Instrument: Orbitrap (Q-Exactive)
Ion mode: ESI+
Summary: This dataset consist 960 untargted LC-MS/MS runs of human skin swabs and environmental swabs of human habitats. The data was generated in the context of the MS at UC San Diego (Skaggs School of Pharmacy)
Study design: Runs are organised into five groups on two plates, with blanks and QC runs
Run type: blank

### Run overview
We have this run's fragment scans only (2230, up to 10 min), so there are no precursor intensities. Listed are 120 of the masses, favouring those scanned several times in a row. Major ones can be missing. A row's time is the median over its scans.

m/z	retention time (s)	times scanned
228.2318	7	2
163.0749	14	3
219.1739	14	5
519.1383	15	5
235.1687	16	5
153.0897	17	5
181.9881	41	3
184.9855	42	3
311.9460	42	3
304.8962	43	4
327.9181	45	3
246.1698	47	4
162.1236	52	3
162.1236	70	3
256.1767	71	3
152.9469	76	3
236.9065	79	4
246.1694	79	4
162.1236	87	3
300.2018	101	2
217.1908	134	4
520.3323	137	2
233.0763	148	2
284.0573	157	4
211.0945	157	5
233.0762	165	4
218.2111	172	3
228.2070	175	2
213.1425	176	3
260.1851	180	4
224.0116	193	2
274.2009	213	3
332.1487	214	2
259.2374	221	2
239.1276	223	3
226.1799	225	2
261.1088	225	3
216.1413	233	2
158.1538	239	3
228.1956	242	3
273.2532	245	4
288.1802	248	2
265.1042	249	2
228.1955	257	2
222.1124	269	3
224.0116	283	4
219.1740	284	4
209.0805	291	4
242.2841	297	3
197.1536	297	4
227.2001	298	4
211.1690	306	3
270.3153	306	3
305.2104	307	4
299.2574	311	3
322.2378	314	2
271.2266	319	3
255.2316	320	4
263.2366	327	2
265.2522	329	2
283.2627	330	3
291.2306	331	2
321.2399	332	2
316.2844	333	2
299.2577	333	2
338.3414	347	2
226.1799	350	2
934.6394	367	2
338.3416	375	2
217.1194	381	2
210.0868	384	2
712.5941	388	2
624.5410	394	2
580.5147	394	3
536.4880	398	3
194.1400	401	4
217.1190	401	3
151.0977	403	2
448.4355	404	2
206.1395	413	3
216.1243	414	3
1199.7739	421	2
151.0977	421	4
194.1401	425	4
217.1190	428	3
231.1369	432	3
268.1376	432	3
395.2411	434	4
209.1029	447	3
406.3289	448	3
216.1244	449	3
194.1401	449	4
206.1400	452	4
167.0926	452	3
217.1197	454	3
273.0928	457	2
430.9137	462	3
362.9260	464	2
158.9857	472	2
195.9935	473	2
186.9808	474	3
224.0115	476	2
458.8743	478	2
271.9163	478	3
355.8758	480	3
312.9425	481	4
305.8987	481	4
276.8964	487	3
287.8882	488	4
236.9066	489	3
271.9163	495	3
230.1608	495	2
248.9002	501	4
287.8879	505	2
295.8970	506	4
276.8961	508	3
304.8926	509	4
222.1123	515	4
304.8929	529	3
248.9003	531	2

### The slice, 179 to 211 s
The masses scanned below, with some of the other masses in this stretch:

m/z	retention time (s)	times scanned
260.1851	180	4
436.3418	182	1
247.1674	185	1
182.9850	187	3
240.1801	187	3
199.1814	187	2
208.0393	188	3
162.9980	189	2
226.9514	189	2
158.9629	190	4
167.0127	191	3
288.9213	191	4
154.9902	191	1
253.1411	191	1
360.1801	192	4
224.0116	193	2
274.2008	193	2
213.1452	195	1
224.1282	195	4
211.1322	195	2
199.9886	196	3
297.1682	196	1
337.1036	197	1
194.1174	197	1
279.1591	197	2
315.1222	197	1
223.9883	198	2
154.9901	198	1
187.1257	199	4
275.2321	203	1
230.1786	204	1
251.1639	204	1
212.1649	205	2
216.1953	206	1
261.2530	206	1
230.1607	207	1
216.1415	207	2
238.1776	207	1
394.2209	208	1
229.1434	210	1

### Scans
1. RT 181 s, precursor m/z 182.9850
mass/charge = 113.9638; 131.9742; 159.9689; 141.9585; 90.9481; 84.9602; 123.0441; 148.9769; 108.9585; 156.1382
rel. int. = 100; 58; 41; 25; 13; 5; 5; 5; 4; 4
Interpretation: Likely inorganic or metal-containing ion. (p = 0.80)

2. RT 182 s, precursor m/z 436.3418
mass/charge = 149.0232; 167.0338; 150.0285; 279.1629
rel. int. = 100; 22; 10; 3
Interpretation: C26H46NO4+; most likely C26H42O4 as [M+NH4]+. No structure assigned. (p = 0.84).
Peak formulas, by exact mass:
167.0338 C8H7O4+
149.0232 C8H5O3+
Candidates for C26H42O4 [M+NH4]+, with the chance of each:
Dinonyl phthalate, CCCCCCCCCOC(=O)c1ccccc1C(=O)OCCCCCCCCC 10%
dinonan-2-yl benzene-1,3-dicarboxylate, CCCCCCCC(C)OC(=O)c1cccc(C(=O)OC(C)CCCCCCC)c1 3%
Di(2,6-dimethyl-4-heptyl) phthalate, CC(C)CC(CC(C)C)OC(=O)c1ccccc1C(=O)OC(CC(C)C)CC(C)C 3%
other 84%

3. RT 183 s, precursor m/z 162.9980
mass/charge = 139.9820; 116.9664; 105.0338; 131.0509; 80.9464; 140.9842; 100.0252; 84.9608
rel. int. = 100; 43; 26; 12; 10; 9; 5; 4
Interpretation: Likely inorganic or metal-containing ion. (p = 0.80)

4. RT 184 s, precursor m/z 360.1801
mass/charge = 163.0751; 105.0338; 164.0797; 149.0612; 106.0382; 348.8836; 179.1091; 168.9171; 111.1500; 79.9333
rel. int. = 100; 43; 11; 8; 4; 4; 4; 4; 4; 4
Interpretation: Best ion formula, uncertain: C20H26NO5+. A better scan would help confirm this. (p = 0.72).
Peak formulas, by exact mass:
163.0751 C10H11O2+
105.0338 C7H5O+

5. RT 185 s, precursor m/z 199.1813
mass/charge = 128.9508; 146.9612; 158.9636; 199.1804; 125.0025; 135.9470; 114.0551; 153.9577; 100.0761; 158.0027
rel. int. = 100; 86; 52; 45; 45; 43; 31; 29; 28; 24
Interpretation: Low-mass fragments fit 100.0761 C5H10NO+. Formula: undetermined. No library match.

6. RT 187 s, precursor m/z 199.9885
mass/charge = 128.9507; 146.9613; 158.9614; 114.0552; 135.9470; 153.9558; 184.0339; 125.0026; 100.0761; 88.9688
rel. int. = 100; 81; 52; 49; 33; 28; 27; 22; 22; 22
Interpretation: Likely inorganic or metal-containing ion. (p = 0.80)

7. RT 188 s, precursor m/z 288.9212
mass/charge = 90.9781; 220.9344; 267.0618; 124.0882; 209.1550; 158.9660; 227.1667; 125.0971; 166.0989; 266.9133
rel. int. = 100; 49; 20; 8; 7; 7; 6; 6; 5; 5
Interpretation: Likely inorganic or metal-containing ion. (p = 0.80)

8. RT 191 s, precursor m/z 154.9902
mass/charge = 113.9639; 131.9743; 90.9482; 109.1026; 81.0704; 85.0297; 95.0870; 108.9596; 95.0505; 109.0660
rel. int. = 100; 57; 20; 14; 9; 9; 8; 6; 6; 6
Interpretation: Probably not a sample metabolite as such: iron adduct ion, FeC4H7N2O+. (p = 0.92)

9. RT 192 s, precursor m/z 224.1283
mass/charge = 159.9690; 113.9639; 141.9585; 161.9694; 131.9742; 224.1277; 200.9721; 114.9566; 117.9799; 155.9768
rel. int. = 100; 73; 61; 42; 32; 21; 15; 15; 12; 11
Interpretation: Best ion formula, uncertain: C12H18NO3+. The call may need more than this one scan. Some main peaks are unassigned, so the spectrum may be mixed.

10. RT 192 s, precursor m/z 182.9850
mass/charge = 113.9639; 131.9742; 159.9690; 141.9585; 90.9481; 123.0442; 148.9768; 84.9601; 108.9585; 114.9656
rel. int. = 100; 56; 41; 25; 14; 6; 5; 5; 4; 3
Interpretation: Likely inorganic or metal-containing ion. (p = 0.80)

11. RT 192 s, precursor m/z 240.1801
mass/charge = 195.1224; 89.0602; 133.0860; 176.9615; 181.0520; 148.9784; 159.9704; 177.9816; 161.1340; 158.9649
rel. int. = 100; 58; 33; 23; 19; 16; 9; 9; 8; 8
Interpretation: Best ion formula, uncertain: C10H26NO5+. (p = 0.57).
Peak formulas, by exact mass:
195.1224 C8H19O5+
89.0602 C4H9O2+

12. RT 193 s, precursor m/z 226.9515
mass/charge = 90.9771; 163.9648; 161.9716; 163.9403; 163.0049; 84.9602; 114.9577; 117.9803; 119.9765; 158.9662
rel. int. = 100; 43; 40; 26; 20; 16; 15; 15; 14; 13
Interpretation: Likely salt cluster ion. (p = 0.80)

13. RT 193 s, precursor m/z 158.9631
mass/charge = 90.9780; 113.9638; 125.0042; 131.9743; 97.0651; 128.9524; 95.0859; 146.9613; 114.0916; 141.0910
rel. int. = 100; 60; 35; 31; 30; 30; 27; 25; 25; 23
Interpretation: Likely salt cluster ion. (p = 0.80)

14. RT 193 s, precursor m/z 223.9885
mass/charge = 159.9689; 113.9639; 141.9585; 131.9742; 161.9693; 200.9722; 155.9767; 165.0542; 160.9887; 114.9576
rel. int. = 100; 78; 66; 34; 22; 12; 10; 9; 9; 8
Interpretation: Likely inorganic or metal-containing ion. (p = 0.80)

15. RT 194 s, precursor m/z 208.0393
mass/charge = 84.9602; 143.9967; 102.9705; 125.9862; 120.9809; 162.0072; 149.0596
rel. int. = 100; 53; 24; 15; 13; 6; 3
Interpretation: Probably not a sample metabolite as such: calcium adduct ion, CaC7H10N3O2+. (p = 0.80)

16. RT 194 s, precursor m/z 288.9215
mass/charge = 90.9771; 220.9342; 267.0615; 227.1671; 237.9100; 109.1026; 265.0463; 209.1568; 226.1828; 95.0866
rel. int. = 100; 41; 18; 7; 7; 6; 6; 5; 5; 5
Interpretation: Likely inorganic or metal-containing ion. (p = 0.80)

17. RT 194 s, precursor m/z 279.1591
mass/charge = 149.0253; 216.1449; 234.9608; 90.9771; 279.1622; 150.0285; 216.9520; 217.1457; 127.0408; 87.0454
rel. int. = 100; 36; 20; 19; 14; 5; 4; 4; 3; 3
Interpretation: Best ion formula, uncertain: C16H23O4+. A better scan would help confirm this. Some main peaks are unassigned, so the spectrum may be mixed.

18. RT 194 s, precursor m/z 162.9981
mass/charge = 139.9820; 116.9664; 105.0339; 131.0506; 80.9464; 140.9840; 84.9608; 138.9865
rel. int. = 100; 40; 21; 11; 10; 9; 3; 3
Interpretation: Likely inorganic or metal-containing ion. (p = 0.80)

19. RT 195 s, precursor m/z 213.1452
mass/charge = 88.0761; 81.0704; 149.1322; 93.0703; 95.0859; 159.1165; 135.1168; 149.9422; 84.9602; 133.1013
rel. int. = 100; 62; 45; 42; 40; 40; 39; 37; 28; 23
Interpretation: Formula: undetermined. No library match.

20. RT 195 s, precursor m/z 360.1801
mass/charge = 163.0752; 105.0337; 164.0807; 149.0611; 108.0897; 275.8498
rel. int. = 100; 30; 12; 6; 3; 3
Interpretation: Tentatively Di(propylene glycol) dibenzoate, CC(COCC(C)OC(=O)c1ccccc1)OC(=O)c1ccccc1 (C20H22O5, [M+NH4]+). (p = 0.62).
Peak formulas, by exact mass:
163.0752 C10H11O2+
105.0337 C7H5O+
Candidates for C20H22O5 [M+NH4]+, with the chance of each:
Di(propylene glycol) dibenzoate, CC(COCC(C)OC(=O)c1ccccc1)OC(=O)c1ccccc1 62%
2-(2-benzoyloxypropoxy)propyl benzoate, CC(COC(=O)c1ccccc1)OCC(C)OC(=O)c1ccccc1 14%
2-(1-benzoyloxypropan-2-yloxy)propyl benzoate, CC(COC(=O)c1ccccc1)OC(C)COC(=O)c1ccccc1 6%
3-(3-benzoyloxypropoxy)propyl benzoate, O=C(OCCCOCCCOC(=O)c1ccccc1)c1ccccc1 4%
other 14%

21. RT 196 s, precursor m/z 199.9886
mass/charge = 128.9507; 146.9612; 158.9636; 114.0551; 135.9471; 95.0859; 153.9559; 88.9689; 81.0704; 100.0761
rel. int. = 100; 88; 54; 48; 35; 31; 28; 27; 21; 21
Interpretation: Likely inorganic or metal-containing ion. (p = 0.80)

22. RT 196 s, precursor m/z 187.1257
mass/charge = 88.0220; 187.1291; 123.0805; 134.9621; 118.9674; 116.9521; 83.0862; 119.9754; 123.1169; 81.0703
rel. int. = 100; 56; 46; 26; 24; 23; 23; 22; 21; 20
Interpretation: Low-mass fragments fit 123.1169 C9H15+, 83.0862 C6H11+, 81.0703 C6H9+. Formula: undetermined. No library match.

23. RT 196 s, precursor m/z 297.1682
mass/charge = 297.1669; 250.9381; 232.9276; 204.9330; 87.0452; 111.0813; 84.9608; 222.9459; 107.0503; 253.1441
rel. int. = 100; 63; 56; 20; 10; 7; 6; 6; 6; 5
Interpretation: Likely inorganic or metal-containing ion. (p = 0.80)

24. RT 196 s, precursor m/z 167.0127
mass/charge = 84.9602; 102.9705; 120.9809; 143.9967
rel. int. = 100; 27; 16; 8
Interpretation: Likely inorganic or metal-containing ion. (p = 0.80)

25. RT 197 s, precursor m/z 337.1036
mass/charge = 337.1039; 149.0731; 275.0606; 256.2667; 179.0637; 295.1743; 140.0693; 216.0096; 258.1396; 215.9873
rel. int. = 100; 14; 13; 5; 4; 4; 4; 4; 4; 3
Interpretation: Ion formula C18H18NaO5+; adduct and structure open. This ion alone may not settle the call.

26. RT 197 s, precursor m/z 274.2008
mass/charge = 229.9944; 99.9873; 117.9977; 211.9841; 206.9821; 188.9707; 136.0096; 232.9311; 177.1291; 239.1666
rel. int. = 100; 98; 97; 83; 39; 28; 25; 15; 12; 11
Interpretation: Best ion formula, uncertain: C14H28NO4+. Some main peaks are unassigned, so the spectrum may be mixed.

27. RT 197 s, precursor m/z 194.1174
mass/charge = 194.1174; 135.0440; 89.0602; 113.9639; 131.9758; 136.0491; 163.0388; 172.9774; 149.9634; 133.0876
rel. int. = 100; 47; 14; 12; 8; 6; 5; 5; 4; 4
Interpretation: Ion formula C11H16NO2+; adduct and structure open. A better scan would help confirm this. (p = 0.98).
Peak formulas, by exact mass:
194.1174 C11H16NO2+ precursor
135.0440 C8H7O2+

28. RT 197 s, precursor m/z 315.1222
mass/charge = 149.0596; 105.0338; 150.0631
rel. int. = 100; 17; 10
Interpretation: [M+H]+ of C18H18O5; probably Diethylene glycol dibenzoate, O=C(OCCOCCOC(=O)c1ccccc1)c1ccccc1 or a near isomer. (p = 0.89).
Peak formulas, by exact mass:
149.0596 C9H9O2+
105.0338 C7H5O+
Candidates for C18H18O5 [M+H]+, with the chance of each:
Diethylene glycol dibenzoate, O=C(OCCOCCOC(=O)c1ccccc1)c1ccccc1 42%
other 58%

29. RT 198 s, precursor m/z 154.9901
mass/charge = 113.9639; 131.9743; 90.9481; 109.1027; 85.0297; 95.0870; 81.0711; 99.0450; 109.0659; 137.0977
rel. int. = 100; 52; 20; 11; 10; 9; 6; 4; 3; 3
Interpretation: Probably not a sample metabolite as such: iron adduct ion, FeC4H7N2O+. (p = 0.92)

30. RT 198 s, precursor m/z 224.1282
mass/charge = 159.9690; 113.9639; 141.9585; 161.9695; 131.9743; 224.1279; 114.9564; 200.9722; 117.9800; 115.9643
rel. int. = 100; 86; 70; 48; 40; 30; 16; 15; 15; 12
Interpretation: Best ion formula, uncertain: C12H18NO3+. The call may need more than this one scan. Some main peaks are unassigned, so the spectrum may be mixed.

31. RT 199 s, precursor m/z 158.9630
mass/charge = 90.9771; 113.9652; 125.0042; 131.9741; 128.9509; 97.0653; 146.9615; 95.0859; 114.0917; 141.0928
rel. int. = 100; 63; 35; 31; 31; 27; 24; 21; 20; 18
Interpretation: Likely salt cluster ion. (p = 0.80)

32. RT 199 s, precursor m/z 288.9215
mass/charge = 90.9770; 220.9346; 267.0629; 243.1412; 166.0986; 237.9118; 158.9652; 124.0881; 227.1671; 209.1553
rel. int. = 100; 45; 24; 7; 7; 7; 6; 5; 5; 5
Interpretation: Likely inorganic or metal-containing ion. (p = 0.80)

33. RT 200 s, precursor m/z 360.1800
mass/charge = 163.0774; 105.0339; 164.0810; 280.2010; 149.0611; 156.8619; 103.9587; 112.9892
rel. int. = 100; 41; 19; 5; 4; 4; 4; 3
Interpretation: Best ion formula, uncertain: C20H26NO5+. The call may need more than this one scan. Some main peaks are unassigned, so the spectrum may be mixed.

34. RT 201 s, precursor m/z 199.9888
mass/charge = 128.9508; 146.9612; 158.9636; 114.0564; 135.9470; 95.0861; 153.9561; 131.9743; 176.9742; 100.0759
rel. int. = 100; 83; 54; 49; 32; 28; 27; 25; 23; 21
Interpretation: Likely inorganic or metal-containing ion. (p = 0.80)

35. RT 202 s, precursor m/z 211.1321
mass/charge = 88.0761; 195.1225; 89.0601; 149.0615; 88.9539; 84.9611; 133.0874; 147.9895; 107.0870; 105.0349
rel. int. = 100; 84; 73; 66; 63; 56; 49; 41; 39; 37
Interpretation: Best ion formula, uncertain: C12H19O3+. The call may need more than this one scan. Some main peaks are unassigned, so the spectrum may be mixed.

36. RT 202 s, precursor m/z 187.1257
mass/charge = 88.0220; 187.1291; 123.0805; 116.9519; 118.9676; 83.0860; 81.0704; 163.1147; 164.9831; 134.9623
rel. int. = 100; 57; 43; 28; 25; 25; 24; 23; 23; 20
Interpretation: Low-mass fragments fit 83.0860 C6H11+, 81.0704 C6H9+. Formula: undetermined. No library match.

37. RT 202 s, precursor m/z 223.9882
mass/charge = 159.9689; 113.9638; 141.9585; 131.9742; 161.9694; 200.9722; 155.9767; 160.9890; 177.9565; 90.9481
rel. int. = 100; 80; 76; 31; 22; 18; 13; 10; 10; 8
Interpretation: Likely inorganic or metal-containing ion. (p = 0.80)

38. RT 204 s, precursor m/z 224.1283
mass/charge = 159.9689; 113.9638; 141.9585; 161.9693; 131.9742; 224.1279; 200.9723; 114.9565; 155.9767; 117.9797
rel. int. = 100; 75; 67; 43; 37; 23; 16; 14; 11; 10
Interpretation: Best ion formula, uncertain: C12H18NO3+. The call may need more than this one scan. Some main peaks are unassigned, so the spectrum may be mixed.

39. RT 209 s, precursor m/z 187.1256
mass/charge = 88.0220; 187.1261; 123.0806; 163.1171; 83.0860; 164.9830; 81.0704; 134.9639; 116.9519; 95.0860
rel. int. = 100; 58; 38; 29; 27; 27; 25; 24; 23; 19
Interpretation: Best ion formula, uncertain: C9H19N2S+. The call may need more than this one scan. Some main peaks are unassigned, so the spectrum may be mixed.

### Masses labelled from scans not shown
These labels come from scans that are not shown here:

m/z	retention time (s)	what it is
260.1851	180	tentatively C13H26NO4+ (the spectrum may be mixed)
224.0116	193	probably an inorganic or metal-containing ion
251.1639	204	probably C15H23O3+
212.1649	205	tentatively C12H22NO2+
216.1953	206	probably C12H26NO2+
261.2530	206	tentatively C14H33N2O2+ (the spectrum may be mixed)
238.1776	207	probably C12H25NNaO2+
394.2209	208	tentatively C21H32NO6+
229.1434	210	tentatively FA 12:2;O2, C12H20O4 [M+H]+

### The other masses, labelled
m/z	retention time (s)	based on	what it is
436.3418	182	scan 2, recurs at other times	probably C26H42O4 [M+NH4]+ (perhaps background, or a peak's tail)
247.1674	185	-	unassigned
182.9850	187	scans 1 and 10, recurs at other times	probably an inorganic or metal-containing ion (perhaps background, or a peak's tail)
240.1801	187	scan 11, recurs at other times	tentatively C10H26NO5+ (perhaps background, or a peak's tail)
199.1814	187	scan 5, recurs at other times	unassigned (perhaps background, or a peak's tail)
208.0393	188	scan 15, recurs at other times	probably a calcium adduct ion (perhaps background, or a peak's tail)
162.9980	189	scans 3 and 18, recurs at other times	probably an inorganic or metal-containing ion (perhaps background, or a peak's tail)
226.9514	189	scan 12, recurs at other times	probably a salt cluster ion (perhaps background, or a peak's tail)
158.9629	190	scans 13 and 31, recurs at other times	probably a salt cluster ion (perhaps background, or a peak's tail)
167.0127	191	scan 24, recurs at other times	probably an inorganic or metal-containing ion (perhaps background, or a peak's tail)
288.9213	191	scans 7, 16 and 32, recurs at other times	probably an inorganic or metal-containing ion (perhaps background, or a peak's tail)
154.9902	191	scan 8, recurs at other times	probably an iron adduct ion (perhaps background, or a peak's tail)
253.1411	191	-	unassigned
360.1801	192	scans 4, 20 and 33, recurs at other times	tentatively Di(propylene glycol) dibenzoate, C20H22O5 [M+NH4]+, usually a lab contaminant (perhaps background, or a peak's tail)
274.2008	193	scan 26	tentatively C14H28NO4+ (the spectrum may be mixed)
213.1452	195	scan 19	unassigned
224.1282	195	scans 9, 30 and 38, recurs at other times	tentatively C12H18NO3+ (the spectrum may be mixed) (perhaps background, or a peak's tail)
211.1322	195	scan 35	tentatively C12H19O3+ (the spectrum may be mixed)
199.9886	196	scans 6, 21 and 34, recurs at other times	probably an inorganic or metal-containing ion (perhaps background, or a peak's tail)
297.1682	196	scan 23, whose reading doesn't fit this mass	unassigned
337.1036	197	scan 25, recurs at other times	probably C18H18NaO5+ (perhaps background, or a peak's tail)
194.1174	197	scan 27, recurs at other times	probably C11H16NO2+ (perhaps background, or a peak's tail)
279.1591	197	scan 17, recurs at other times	tentatively C16H23O4+ (the spectrum may be mixed) (perhaps background, or a peak's tail)
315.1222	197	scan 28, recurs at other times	likely Diethylene glycol dibenzoate or an isomer, C18H18O5 [M+H]+, usually a lab contaminant (perhaps background, or a peak's tail)
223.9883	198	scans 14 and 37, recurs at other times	probably an inorganic or metal-containing ion (perhaps background, or a peak's tail)
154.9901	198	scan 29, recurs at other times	probably an iron adduct ion (perhaps background, or a peak's tail)
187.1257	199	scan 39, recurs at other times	tentatively C9H19N2S+ (the spectrum may be mixed) (perhaps background, or a peak's tail)
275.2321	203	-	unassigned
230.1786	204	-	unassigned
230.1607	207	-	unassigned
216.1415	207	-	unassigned